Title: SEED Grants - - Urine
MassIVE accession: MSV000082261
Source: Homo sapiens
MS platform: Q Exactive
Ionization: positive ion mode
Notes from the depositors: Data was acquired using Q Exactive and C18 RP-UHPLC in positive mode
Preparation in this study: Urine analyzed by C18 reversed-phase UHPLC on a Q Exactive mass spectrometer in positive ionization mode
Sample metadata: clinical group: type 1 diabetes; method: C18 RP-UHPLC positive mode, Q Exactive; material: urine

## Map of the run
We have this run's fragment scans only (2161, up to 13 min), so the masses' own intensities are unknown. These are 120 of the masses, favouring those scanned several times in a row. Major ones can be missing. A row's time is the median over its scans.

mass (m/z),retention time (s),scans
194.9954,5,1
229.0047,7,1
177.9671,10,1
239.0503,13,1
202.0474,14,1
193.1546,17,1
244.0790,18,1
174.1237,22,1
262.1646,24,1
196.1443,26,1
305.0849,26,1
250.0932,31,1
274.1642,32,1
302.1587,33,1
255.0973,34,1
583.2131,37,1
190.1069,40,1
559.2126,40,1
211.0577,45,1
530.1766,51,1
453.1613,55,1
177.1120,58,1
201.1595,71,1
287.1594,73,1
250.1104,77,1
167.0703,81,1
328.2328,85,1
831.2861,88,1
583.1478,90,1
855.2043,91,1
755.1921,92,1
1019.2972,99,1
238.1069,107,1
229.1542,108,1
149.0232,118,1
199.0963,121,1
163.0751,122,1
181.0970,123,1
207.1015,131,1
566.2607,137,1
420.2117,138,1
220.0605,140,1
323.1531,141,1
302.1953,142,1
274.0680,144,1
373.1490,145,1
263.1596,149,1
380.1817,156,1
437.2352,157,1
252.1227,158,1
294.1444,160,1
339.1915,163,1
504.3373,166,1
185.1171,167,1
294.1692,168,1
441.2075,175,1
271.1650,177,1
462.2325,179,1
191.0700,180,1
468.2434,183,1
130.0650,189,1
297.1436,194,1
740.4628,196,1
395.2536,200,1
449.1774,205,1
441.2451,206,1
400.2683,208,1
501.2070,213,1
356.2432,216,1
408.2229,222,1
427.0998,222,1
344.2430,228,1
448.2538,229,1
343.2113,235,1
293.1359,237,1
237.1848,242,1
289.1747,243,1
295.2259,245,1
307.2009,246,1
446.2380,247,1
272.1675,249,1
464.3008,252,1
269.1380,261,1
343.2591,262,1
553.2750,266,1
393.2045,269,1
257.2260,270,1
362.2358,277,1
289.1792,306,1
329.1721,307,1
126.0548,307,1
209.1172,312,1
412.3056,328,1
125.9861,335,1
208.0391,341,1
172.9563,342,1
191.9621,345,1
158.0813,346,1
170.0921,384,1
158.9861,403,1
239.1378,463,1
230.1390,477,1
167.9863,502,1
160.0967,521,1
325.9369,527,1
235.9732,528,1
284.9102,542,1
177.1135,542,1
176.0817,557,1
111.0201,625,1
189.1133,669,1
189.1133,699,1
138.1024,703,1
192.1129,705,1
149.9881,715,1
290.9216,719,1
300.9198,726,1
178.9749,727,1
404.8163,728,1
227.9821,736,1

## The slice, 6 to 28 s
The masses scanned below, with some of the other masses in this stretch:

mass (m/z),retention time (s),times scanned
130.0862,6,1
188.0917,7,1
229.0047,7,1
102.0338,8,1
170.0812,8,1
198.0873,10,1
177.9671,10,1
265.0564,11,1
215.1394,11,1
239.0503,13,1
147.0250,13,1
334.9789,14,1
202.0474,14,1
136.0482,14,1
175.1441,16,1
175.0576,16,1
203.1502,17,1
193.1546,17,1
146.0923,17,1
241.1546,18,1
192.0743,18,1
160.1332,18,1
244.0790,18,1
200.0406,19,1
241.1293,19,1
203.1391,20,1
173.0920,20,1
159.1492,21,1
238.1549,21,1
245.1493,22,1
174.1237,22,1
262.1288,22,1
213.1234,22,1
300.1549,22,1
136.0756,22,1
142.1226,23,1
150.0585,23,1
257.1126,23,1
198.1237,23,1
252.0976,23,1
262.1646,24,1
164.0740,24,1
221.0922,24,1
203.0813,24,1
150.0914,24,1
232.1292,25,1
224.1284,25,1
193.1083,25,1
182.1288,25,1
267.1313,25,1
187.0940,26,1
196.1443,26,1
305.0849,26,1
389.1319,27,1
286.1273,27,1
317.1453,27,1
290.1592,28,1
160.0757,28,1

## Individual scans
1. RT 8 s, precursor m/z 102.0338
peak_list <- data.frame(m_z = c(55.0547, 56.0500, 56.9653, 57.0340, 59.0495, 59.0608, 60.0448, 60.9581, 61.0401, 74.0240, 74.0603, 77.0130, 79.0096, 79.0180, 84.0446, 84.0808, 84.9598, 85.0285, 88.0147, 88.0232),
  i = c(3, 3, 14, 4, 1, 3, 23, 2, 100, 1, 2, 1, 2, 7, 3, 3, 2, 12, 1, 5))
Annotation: No confident formula. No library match.

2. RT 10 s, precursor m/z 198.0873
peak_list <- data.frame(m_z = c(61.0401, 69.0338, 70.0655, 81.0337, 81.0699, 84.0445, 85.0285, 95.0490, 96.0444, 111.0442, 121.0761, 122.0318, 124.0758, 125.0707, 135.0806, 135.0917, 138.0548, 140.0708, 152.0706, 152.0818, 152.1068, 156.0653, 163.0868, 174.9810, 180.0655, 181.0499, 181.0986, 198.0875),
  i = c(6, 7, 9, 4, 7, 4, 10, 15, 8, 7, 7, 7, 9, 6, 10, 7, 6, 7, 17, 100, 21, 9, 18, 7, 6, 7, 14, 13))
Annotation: Ion C8H12N3O3+, likely [M+H]+ of C8H11N3O3; structure open.
Structure candidates for C8H11N3O3 [M+H]+, most likely first:
  0.23 N-Acetylhistidine, CC(=O)NC(Cc1cnc[nH]1)C(=O)O
  0.77 none of these
Peak assignments:
  m/z 198.0875 precursor
  m/z 156.0653 C7H10NO3+ (CH2N2 lost)
  m/z 152.0818 C7H10N3O+ (CH2O2 lost)
  m/z 140.0708 C7H10NO2+ (CH2N2O lost)
  m/z 138.0548 C7H8NO2+ (CH4N2O lost)
  m/z 125.0707 C6H9N2O+ (C2H3NO2 lost)
  m/z 124.0758 C7H10NO+ (CH2N2O2 lost)
  m/z 121.0761 C7H9N2+ (CH3NO3 lost)
  m/z 111.0442 C6H7O2+ (C2H5N3O lost)
  m/z 96.0444 C5H6NO+
  m/z 95.0490 C6H7O+
  m/z 85.0285 C4H5O2+
  m/z 81.0699 C6H9+
  m/z 70.0655 C4H8N+
  m/z 69.0338 C4H5O+

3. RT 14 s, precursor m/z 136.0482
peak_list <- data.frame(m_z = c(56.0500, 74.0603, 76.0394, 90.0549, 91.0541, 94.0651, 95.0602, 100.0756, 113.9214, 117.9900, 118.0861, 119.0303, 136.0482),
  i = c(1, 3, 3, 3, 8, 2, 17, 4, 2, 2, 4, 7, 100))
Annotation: The ion is C4H7N3NaO+. Possibly formed in the source.

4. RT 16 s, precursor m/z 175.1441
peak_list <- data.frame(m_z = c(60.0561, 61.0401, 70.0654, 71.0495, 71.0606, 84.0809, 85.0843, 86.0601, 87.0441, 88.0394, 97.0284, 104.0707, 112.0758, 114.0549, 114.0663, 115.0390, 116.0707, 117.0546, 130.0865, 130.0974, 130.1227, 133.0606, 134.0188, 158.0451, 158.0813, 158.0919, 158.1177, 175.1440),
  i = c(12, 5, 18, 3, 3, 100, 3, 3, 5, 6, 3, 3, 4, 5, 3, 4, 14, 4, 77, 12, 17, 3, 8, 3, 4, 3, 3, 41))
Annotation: Ion C8H19N2O2+, likely [M+H]+ of C8H18N2O2; structure open. Likely class: Carboxylic acids and derivatives.
Peak assignments:
  m/z 175.1440 precursor
  m/z 130.1227 C7H16NO+ (CH3NO lost)
  m/z 130.0865 C6H12NO2+ (C2H7N lost)
  m/z 116.0707 C5H10NO2+ (C3H9N lost)
  m/z 88.0394 C3H6NO2+ (C5H13N lost)
  m/z 87.0441 C4H7O2+ (C4H12N2 lost)
  m/z 84.0809 C5H10N+ (C3H9NO2 lost)
  m/z 70.0654 C4H8N+

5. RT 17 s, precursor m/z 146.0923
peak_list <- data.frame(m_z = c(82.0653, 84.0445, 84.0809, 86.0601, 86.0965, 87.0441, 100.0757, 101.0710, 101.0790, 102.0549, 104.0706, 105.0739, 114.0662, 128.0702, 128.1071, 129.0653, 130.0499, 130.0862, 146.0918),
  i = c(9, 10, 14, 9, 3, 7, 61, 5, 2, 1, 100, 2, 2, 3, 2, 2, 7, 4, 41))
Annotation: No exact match. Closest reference: Creatine, CN(CC(=O)O)C(=N)N ([M+H]+ 132.0768), shifted by +14.0157 (+CH2). Likely C5H11N3O2, observed as [M+H]+. Suggests one more CH2 (methylated form or homolog). The formula is firmer than the structure.
Peak assignments:
  m/z 146.0918 precursor
  m/z 129.0653 C5H9N2O2+ (NH3 lost)
  m/z 114.0662 C4H8N3O+ (CH4O lost)
  m/z 104.0706 C4H10NO2+ (CH2N2 lost)
  m/z 101.0710 C4H9N2O+ (CH3NO lost)
  m/z 87.0441 C4H7O2+ (CH5N3 lost)
  m/z 86.0601 C4H8NO+ (CH4N2O lost)

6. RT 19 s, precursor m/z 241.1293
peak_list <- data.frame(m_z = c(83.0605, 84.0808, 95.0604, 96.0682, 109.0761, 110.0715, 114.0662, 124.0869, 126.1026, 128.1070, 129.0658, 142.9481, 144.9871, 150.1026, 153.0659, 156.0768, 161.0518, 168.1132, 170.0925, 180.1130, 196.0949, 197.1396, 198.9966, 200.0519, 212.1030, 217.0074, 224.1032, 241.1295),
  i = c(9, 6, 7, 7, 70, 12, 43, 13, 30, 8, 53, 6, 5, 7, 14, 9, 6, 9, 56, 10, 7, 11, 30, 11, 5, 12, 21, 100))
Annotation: Tentative: Anserine (C10H16N4O3, [M+H]+), Cn1cncc1CC(NC(=O)CCN)C(=O)O, or a close isomer. Compound class: Organic acids and derivatives / Peptidomimetics.
Peak assignments:
  m/z 241.1295 precursor
  m/z 224.1032 C10H14N3O3+ (NH3 lost)
  m/z 212.1030 C9H14N3O3+ (CH3N lost)
  m/z 197.1396 C9H17N4O+ (CO2 lost)
  m/z 180.1130 C9H14N3O+ (CH3NO2 lost)
  m/z 170.0925 C7H12N3O2+ (C3H5NO lost)
  m/z 168.1132 C8H14N3O+ (C2H3NO2 lost)
  m/z 153.0659 C7H9N2O2+ (C3H8N2O lost)
  m/z 150.1026 C8H12N3+ (C2H5NO3 lost)
  m/z 126.1026 C6H12N3+
  m/z 124.0869 C6H10N3+
  m/z 110.0715 C5H8N3+
  m/z 109.0761 C6H9N2+
  m/z 95.0604 C5H7N2+

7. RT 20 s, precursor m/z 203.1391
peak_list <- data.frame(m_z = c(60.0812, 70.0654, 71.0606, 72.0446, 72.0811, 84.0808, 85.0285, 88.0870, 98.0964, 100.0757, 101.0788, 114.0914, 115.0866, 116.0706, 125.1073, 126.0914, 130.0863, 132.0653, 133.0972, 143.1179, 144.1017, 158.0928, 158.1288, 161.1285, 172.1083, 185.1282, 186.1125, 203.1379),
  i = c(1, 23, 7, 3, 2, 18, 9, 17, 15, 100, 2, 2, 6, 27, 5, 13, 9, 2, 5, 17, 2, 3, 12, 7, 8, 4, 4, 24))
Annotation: The ion is C9H19N2O3+.
Peak assignments:
  m/z 203.1379 precursor
  m/z 186.1125 C9H16NO3+ (NH3 lost)
  m/z 185.1282 C9H17N2O2+ (H2O lost)
  m/z 161.1285 C7H17N2O2+ (C2H2O lost)
  m/z 143.1179 C7H15N2O+ (C2H4O2 lost)
  m/z 133.0972 C5H13N2O2+ (C4H6O lost)
  m/z 130.0863 C6H12NO2+ (C3H7NO lost)
  m/z 126.0914 C7H12NO+ (C2H7NO2 lost)
  m/z 125.1073 C7H13N2+ (C2H6O3 lost)
  m/z 116.0706 C5H10NO2+ (C4H9NO lost)
  m/z 115.0866 C5H11N2O+ (C4H8O2 lost)
  m/z 100.0757 C5H10NO+
  m/z 98.0964 C6H12N+
  m/z 85.0285 C4H5O2+
  m/z 84.0808 C5H10N+
  m/z 71.0606 C3H7N2+
  m/z 70.0654 C4H8N+

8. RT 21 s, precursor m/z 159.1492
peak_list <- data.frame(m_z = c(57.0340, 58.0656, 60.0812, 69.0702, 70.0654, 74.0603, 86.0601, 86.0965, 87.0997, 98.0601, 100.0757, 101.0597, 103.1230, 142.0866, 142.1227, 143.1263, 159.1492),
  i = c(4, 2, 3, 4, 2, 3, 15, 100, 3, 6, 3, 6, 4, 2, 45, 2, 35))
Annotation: Putatively C3:0 Cadaverine (C8H18N2O, [M+H]+): CCC(=O)NCCCCCN.
Peak assignments:
  m/z 159.1492 precursor
  m/z 142.1227 C8H16NO+ (NH3 lost)
  m/z 103.1230 C5H15N2+ (C3H4O lost)
  m/z 86.0965 C5H12N+ (C3H7NO lost)
  m/z 86.0601 C4H8NO+ (C4H11N lost)
  m/z 74.0603 C3H8NO+ (C5H11N lost)
  m/z 69.0702 C5H9+ (C3H10N2O lost)
  m/z 60.0812 C3H10N+ (C5H9NO lost)
  m/z 57.0340 C3H5O+

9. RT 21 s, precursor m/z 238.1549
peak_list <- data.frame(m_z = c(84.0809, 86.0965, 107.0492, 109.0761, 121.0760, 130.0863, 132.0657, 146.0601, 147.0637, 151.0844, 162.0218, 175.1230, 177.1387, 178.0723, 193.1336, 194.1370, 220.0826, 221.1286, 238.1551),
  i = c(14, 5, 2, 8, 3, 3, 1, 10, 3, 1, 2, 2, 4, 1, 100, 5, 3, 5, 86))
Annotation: The ion is C12H20N3O2+. Likely class: Carboxylic acids and derivatives.
Peak assignments:
  m/z 238.1551 precursor
  m/z 221.1286 C12H17N2O2+ (NH3 lost)
  m/z 193.1336 C11H17N2O+ (CH3NO lost)
  m/z 146.0601 C9H8NO+
  m/z 109.0761 C6H9N2+
  m/z 86.0965 C5H12N+
  m/z 84.0809 C5H10N+

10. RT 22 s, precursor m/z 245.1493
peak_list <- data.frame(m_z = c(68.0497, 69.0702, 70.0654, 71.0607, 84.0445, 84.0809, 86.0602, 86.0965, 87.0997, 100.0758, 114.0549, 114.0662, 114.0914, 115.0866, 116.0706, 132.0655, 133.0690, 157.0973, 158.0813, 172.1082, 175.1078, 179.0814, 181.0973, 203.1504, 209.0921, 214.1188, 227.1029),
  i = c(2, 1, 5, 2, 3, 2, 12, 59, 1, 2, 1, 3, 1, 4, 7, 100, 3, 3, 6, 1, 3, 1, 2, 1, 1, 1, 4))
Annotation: [M+H]+ of C11H20N2O4; a weak lead is CC(C)CC(N)C(=O)N1CC(O)CC1C(=O)O or something close to it. Likely class: Carboxylic acids and derivatives.
Peak assignments:
  m/z 158.0813 C7H12NO3+ (C4H9NO lost)
  m/z 132.0655 C5H10NO3+
  m/z 116.0706 C5H10NO2+
  m/z 86.0965 C5H12N+
  m/z 86.0602 C4H8NO+
  m/z 70.0654 C4H8N+

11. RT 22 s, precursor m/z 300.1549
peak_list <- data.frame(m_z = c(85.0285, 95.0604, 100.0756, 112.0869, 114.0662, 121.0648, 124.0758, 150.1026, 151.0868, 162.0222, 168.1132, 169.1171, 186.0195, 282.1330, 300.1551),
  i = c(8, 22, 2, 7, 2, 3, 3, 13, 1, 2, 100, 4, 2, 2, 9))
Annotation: Ion C13H22N3O5+, likely [M+H]+ of C13H21N3O5; structure open.
Structure candidates for C13H21N3O5 [M+H]+, most likely first:
  0.35 CCC(=O)NCCc1cn(C2OC(CO)C(O)C2O)cn1
  0.65 none of these
Peak assignments:
  m/z 300.1551 precursor
  m/z 168.1132 C8H14N3O+
  m/z 150.1026 C8H12N3+
  m/z 112.0869 C5H10N3+
  m/z 95.0604 C5H7N2+
  m/z 85.0285 C4H5O2+

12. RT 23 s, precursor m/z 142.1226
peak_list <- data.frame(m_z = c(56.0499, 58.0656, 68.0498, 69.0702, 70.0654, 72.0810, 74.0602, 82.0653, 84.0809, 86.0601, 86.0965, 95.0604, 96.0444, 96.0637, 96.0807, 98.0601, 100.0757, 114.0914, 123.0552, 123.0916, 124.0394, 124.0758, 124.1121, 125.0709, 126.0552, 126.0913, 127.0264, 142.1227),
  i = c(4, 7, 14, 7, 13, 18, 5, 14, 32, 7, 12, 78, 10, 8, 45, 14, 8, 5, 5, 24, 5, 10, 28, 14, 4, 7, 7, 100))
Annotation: Comes out with scan 8, and together they fit one molecule, C8H18N2O, as [M+H]+ there and [M+H-NH3]+ here. That would make the ion C8H16NO+.
Peak assignments:
  m/z 142.1227 precursor
  m/z 126.0913 C7H12NO+ (CH4 lost)
  m/z 124.1121 C8H14N+ (H2O lost)
  m/z 114.0914 C6H12NO+ (C2H4 lost)
  m/z 100.0757 C5H10NO+ (C3H6 lost)
  m/z 98.0601 C5H8NO+ (C3H8 lost)
  m/z 96.0807 C6H10N+ (C2H6O lost)
  m/z 86.0965 C5H12N+ (C3H4O lost)
  m/z 86.0601 C4H8NO+ (C4H8 lost)
  m/z 84.0809 C5H10N+ (C3H6O lost)
  m/z 82.0653 C5H8N+ (C3H8O lost)
  m/z 74.0602 C3H8NO+ (C5H8 lost)
  m/z 72.0810 C4H10N+ (C4H6O lost)
  m/z 70.0654 C4H8N+ (C4H8O lost)
  m/z 69.0702 C5H9+ (C3H7NO lost)
  m/z 68.0498 C4H6N+ (C4H10O lost)
  m/z 58.0656 C3H8N+ (C5H8O lost)
  m/z 56.0499 C3H6N+ (C5H10O lost)

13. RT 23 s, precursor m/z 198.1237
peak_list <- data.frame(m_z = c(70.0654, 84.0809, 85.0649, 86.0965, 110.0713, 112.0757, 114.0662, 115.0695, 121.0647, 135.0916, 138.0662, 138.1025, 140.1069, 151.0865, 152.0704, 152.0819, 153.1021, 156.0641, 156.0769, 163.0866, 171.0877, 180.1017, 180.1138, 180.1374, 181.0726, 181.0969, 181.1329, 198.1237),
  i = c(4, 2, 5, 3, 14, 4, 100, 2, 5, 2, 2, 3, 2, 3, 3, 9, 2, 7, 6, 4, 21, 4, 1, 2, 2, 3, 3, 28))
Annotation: The ion is C9H16N3O2+.
Peak assignments:
  m/z 198.1237 precursor
  m/z 156.0769 C6H10N3O2+ (C3H6 lost)
  m/z 152.0819 C7H10N3O+ (C2H6O lost)
  m/z 121.0647 C8H9O+ (CH7N3O lost)
  m/z 114.0662 C4H8N3O+ (C5H8O lost)
  m/z 110.0713 C5H8N3+ (C4H8O2 lost)
  m/z 85.0649 C5H9O+
  m/z 70.0654 C4H8N+

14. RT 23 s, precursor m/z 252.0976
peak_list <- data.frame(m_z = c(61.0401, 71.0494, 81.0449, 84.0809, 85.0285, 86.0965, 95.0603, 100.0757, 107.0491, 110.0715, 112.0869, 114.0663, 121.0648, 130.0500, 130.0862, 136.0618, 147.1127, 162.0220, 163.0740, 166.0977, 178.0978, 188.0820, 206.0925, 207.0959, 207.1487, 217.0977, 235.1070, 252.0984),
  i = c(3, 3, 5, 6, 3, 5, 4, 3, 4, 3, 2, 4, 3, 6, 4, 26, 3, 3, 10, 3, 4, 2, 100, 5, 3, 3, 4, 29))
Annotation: Ion formula probably C11H14N3O4+. Likely class: Carboxylic acids and derivatives.
Peak assignments:
  m/z 252.0984 precursor
  m/z 206.0925 C10H12N3O2+ (CH2O2 lost)
  m/z 163.0740 C8H9N3O+•
  m/z 130.0500 C5H8NO3+
  m/z 107.0491 C7H7O+
  m/z 95.0603 C5H7N2+
  m/z 84.0809 C5H10N+
  m/z 81.0449 C4H5N2+

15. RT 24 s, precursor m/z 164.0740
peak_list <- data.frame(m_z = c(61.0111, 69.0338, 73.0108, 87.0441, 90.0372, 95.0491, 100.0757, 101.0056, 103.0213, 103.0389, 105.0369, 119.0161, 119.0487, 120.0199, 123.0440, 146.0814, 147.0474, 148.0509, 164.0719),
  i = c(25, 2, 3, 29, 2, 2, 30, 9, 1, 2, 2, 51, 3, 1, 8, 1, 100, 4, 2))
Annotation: The ion is C6H14NO2S+. Likely class: Carboxylic acids and derivatives.
Peak assignments:
  m/z 147.0474 C6H11O2S+ (NH3 lost)
  m/z 119.0161 C4H7O2S+ (C2H7N lost)
  m/z 101.0056 C4H5OS+
  m/z 100.0757 C5H10NO+ (CH4OS lost)
  m/z 87.0441 C4H7O2+ (C2H7NS lost)
  m/z 61.0111 C2H5S+

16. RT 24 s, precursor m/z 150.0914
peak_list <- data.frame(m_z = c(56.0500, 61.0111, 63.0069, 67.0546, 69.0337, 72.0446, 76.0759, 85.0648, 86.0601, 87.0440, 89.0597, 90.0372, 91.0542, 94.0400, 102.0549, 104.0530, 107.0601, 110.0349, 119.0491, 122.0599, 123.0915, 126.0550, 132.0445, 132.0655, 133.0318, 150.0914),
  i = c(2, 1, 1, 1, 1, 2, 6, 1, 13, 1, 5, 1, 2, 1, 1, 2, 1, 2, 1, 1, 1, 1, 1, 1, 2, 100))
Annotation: The ion is C9H12NO+.
Peak assignments:
  m/z 150.0914 precursor
  m/z 122.0599 C7H8NO+ (C2H4 lost)
  m/z 119.0491 C8H7O+ (CH5N lost)
  m/z 91.0542 C7H7+ (C2H5NO lost)
  m/z 86.0601 C4H8NO+ (C5H4 lost)
  m/z 85.0648 C5H9O+ (C4H3N lost)
  m/z 72.0446 C3H6NO+ (C6H6 lost)
  m/z 69.0337 C4H5O+ (C5H7N lost)
  m/z 67.0546 C5H7+ (C4H5NO lost)
  m/z 56.0500 C3H6N+ (C6H6O lost)

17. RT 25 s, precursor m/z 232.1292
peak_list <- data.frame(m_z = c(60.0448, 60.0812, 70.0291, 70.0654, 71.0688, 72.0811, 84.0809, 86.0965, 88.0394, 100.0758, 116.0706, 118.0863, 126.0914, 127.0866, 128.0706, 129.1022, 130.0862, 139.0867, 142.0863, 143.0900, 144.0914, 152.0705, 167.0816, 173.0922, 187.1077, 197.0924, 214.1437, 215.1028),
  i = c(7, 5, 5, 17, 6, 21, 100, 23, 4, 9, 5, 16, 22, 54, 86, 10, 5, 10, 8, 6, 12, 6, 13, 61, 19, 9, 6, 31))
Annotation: [M+H]+ of C9H17N3O4; best candidate, uncertain: N-acetylhomocitrulline, CC(=O)NC(CCCCNC(N)=O)C(=O)O. Likely class: Carboxylic acids and derivatives.
Structure candidates for C9H17N3O4 [M+H]+, most likely first:
  0.55 N-acetylhomocitrulline, CC(=O)NC(CCCCNC(N)=O)C(=O)O
  0.04 6-acetamido-2-(carbamoylamino)hexanoic acid, CC(=O)NCCCCC(NC(N)=O)C(=O)O
  0.41 none of these
Peak assignments:
  m/z 215.1028 C9H15N2O4+ (NH3 lost)
  m/z 197.0924 C9H13N2O3+ (H2O + NH3 lost)
  m/z 187.1077 C8H15N2O3+ (CH3NO lost)
  m/z 173.0922 C7H13N2O3+ (C2H5NO lost)
  m/z 167.0816 C8H11N2O2+
  m/z 152.0705 C8H10NO2+
  m/z 142.0863 C7H12NO2+ (C2H6N2O2 lost)
  m/z 139.0867 C7H11N2O+ (C2H7NO3 lost)
  m/z 130.0862 C6H12NO2+
  m/z 129.1022 C6H13N2O+
  m/z 128.0706 C6H10NO2+
  m/z 127.0866 C6H11N2O+
  m/z 126.0914 C7H12NO+
  m/z 118.0863 C5H12NO2+
  m/z 116.0706 C5H10NO2+
  m/z 100.0758 C5H10NO+
  m/z 88.0394 C3H6NO2+
  m/z 86.0965 C5H12N+
  m/z 84.0809 C5H10N+
  m/z 72.0811 C4H10N+
  m/z 70.0654 C4H8N+
  m/z 70.0291 C3H4NO+
  m/z 60.0812 C3H10N+
  m/z 60.0448 C2H6NO+

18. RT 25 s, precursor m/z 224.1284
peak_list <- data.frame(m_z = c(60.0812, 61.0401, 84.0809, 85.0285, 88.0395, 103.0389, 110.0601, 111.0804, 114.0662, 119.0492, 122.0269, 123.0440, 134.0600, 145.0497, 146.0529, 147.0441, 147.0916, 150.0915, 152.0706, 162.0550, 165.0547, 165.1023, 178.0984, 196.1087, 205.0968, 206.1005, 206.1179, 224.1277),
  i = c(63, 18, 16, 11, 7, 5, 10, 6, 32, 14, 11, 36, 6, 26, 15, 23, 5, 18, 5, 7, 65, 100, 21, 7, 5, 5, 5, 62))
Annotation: Ion formula probably C12H18NO3+. A better scan would help confirm this.
Peak assignments:
  m/z 224.1277 precursor
  m/z 206.1179 C12H16NO2+ (H2O lost)
  m/z 178.0984 C11H14O2+•
  m/z 165.0547 C9H9O3+ (C3H9N lost)
  m/z 162.0550 C9H8NO2+
  m/z 152.0706 C8H10NO2+ (C4H8O lost)
  m/z 150.0915 C9H12NO+ (C3H6O2 lost)
  m/z 147.0441 C9H7O2+
  m/z 134.0600 C8H8NO+ (C4H10O2 lost)
  m/z 123.0440 C7H7O2+
  m/z 119.0492 C8H7O+
  m/z 111.0804 C7H11O+
  m/z 110.0601 C6H8NO+
  m/z 103.0389 C4H7O3+
  m/z 88.0395 C3H6NO2+
  m/z 85.0285 C4H5O2+
  m/z 84.0809 C5H10N+
  m/z 60.0812 C3H10N+

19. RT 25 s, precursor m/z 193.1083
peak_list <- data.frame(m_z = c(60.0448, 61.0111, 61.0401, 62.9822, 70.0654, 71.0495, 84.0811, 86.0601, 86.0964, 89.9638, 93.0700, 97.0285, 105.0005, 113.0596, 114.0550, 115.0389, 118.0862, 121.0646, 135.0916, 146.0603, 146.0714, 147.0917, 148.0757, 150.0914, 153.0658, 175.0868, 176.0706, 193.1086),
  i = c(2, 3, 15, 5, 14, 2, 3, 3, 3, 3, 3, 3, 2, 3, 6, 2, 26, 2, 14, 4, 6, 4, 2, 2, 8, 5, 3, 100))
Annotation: Ion formula probably C9H13N4O+. This ion alone may not settle the call.

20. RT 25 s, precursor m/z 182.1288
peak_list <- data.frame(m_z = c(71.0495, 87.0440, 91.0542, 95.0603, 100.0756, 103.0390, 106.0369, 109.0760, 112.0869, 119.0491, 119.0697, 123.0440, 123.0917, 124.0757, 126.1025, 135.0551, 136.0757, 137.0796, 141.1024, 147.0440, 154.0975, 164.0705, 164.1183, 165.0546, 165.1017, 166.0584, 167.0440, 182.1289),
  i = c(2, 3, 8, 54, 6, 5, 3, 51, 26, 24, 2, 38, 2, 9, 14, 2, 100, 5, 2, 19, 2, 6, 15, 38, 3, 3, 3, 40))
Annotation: The ion is C9H16N3O+.
Peak assignments:
  m/z 182.1289 precursor
  m/z 164.1183 C9H14N3+ (H2O lost)
  m/z 136.0757 C8H10NO+ (CH6N2 lost)
  m/z 126.1025 C6H12N3+ (C3H4O lost)
  m/z 124.0757 C7H10NO+ (C2H6N2 lost)
  m/z 112.0869 C5H10N3+ (C4H6O lost)
  m/z 109.0760 C6H9N2+ (C3H7NO lost)
  m/z 100.0756 C5H10NO+ (C4H6N2 lost)
  m/z 95.0603 C5H7N2+ (C4H9NO lost)
  m/z 91.0542 C7H7+ (C2H9N3O lost)

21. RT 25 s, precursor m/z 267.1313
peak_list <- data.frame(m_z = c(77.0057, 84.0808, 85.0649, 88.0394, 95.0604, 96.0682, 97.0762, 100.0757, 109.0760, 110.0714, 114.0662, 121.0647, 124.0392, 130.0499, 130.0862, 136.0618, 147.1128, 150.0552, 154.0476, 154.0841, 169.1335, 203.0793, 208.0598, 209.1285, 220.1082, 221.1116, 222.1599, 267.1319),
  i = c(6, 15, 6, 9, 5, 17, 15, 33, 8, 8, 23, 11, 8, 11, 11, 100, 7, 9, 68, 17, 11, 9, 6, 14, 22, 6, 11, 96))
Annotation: Comes out with scan 10, and the two masses fit one molecule, C11H20N2O4, as [M+H]+ there and [M+Na]+ here. That would make the ion C11H20N2NaO4+.
Peak assignments:
  m/z 267.1319 precursor
  m/z 209.1285 C11H17N2O2+
  m/z 169.1335 C9H17N2O+ (C2H3NaO3 lost)
  m/z 154.0841 C6H13NNaO2+
  m/z 154.0476 C5H9NNaO3+
  m/z 150.0552 C8H8NO2+
  m/z 147.1128 C6H15N2O2+
  m/z 130.0862 C6H12NO2+
  m/z 130.0499 C5H8NO3+
  m/z 124.0392 C6H6NO2+
  m/z 121.0647 C8H9O+
  m/z 109.0760 C6H9N2+
  m/z 100.0757 C5H10NO+
  m/z 97.0762 C5H9N2+
  m/z 95.0604 C5H7N2+
  m/z 88.0394 C3H6NO2+
  m/z 85.0649 C5H9O+
  m/z 84.0808 C5H10N+

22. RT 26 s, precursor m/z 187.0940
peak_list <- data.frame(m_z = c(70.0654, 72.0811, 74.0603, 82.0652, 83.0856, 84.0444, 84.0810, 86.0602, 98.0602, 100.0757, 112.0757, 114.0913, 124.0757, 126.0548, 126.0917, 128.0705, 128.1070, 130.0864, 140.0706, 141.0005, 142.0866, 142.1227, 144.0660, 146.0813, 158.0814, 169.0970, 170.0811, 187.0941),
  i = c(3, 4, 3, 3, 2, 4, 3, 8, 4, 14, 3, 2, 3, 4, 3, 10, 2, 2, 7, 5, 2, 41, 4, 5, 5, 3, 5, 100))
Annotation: Low-mass fragments fit 158.0814 C7H12NO3+, 146.0813 C6H12NO3+, 144.0660 C6H10NO3+, 142.0866 C7H12NO2+, 140.0706 C7H10NO2+, 130.0864 C6H12NO2+, 128.0705 C6H10NO2+, 126.0548 C6H8NO2+, 112.0757 C6H10NO+, 84.0810 C5H10N+, 82.0652 C5H8N+, 70.0654 C4H8N+. No confident formula. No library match.

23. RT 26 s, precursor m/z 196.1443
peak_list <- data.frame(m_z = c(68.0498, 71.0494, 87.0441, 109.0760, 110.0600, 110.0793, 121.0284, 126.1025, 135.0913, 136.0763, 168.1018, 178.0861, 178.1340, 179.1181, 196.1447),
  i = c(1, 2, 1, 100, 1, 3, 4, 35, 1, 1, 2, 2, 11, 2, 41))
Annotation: Ion C10H18N3O+, likely [M+H]+ of C10H17N3O; structure open.
Structure candidates for C10H17N3O [M+H]+, most likely first:
  0.43 N-[2-(2-methyl-1H-imidazol-5-yl)ethyl]butanamide, CCCC(=O)NCCc1cnc(C)[nH]1
  0.57 none of these
Peak assignments:
  m/z 196.1447 precursor
  m/z 178.1340 C10H16N3+ (H2O lost)
  m/z 126.1025 C6H12N3+ (C4H6O lost)
  m/z 109.0760 C6H9N2+ (C4H9NO lost)

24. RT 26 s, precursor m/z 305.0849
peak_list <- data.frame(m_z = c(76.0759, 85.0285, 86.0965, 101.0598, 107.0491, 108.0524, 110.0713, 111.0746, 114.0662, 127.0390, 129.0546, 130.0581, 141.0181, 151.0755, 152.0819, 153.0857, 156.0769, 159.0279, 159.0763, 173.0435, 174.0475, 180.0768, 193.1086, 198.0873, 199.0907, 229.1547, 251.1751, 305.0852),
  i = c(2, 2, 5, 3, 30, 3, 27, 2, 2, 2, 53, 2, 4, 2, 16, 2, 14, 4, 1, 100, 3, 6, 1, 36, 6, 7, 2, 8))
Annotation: Neutral losses: C5H8O4 to 173.0435. Low-mass fragments fit 156.0769 C6H10N3O2+, 152.0819 C7H10N3O+, 129.0546 C6H9O3+, 110.0713 C5H8N3+, 107.0491 C7H7O+. Often a marker: 110.0713 (histidine immonium); isomers are possible. No confident formula. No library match.

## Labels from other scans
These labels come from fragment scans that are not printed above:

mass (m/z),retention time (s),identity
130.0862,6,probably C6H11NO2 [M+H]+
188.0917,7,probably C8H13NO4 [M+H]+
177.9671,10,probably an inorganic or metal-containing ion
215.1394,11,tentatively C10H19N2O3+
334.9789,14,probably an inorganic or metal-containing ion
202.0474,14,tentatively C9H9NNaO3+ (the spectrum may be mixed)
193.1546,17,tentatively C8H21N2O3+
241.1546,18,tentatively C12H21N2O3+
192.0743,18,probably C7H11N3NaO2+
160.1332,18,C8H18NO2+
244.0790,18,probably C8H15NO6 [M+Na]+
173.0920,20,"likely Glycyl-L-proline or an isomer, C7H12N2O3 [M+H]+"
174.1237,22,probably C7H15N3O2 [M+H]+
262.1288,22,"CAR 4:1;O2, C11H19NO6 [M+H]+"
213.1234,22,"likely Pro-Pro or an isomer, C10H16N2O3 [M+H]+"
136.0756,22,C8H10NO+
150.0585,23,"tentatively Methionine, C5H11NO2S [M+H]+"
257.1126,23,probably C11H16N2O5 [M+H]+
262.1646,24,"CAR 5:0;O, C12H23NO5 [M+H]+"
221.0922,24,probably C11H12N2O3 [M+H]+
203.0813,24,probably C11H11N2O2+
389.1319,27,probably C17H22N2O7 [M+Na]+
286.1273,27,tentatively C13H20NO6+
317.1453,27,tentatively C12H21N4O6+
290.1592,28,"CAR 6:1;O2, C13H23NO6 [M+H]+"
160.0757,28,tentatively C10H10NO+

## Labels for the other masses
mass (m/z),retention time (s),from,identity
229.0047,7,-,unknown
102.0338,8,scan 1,unknown
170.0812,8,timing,probably [M+H-H2O]+ of the molecule that gives 188.0917 (C8H13NO4)
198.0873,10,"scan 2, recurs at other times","probably C8H11N3O3 [M+H]+ (perhaps background, or a peak's tail)"
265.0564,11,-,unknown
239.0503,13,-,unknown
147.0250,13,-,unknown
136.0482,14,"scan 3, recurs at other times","probably C4H7N3NaO+ (perhaps background, or a peak's tail)"
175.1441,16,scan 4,probably C8H18N2O2 [M+H]+
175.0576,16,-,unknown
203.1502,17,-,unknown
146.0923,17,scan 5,probably C5H11N3O2 [M+H]+
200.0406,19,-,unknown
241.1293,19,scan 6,"tentatively Anserine or an isomer, C10H16N4O3 [M+H]+"
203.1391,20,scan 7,C9H19N2O3+
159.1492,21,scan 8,"putatively C3:0 Cadaverine, C8H18N2O [M+H]+"
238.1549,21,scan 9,C12H20N3O2+
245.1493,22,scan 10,"tentatively CC(C)CC(N)C(=O)N1CC(O)CC1C(=O)O or an isomer, C11H20N2O4 [M+H]+"
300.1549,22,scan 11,probably C13H21N3O5 [M+H]+
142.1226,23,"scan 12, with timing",probably [M+H-NH3]+ of the molecule that gives 159.1492 (putatively C3:0 Cadaverine)
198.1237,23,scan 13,C9H16N3O2+
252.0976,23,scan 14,tentatively C11H14N3O4+
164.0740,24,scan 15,C6H14NO2S+
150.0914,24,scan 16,C9H12NO+
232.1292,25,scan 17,"tentatively N-acetylhomocitrulline, C9H17N3O4 [M+H]+"
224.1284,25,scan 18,tentatively C12H18NO3+
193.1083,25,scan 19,tentatively C9H13N4O+
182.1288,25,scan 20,C9H16N3O+
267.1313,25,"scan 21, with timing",probably [M+Na]+ of the molecule that gives 245.1493 (tentatively CC(C)CC(N)C(=O)N1CC(O)CC1C(=O)O or an isomer)
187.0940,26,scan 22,unknown
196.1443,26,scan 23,probably C10H17N3O [M+H]+
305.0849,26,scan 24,unknown

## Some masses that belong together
- At 7 s, 2 masses probably come from one molecule, C8H13NO4: 188.0917 [M+H]+ and 170.0812 [M+H-H2O]+.
- At 21 s, 2 masses probably come from one molecule, putatively C3:0 Cadaverine (C8H18N2O): 159.1492 [M+H]+ and 142.1226 [M+H-NH3]+.
- At 22 s, 2 masses probably come from one molecule, tentatively CC(C)CC(N)C(=O)N1CC(O)CC1C(=O)O or an isomer (C11H20N2O4): 245.1493 [M+H]+ and 267.1313 [M+Na]+.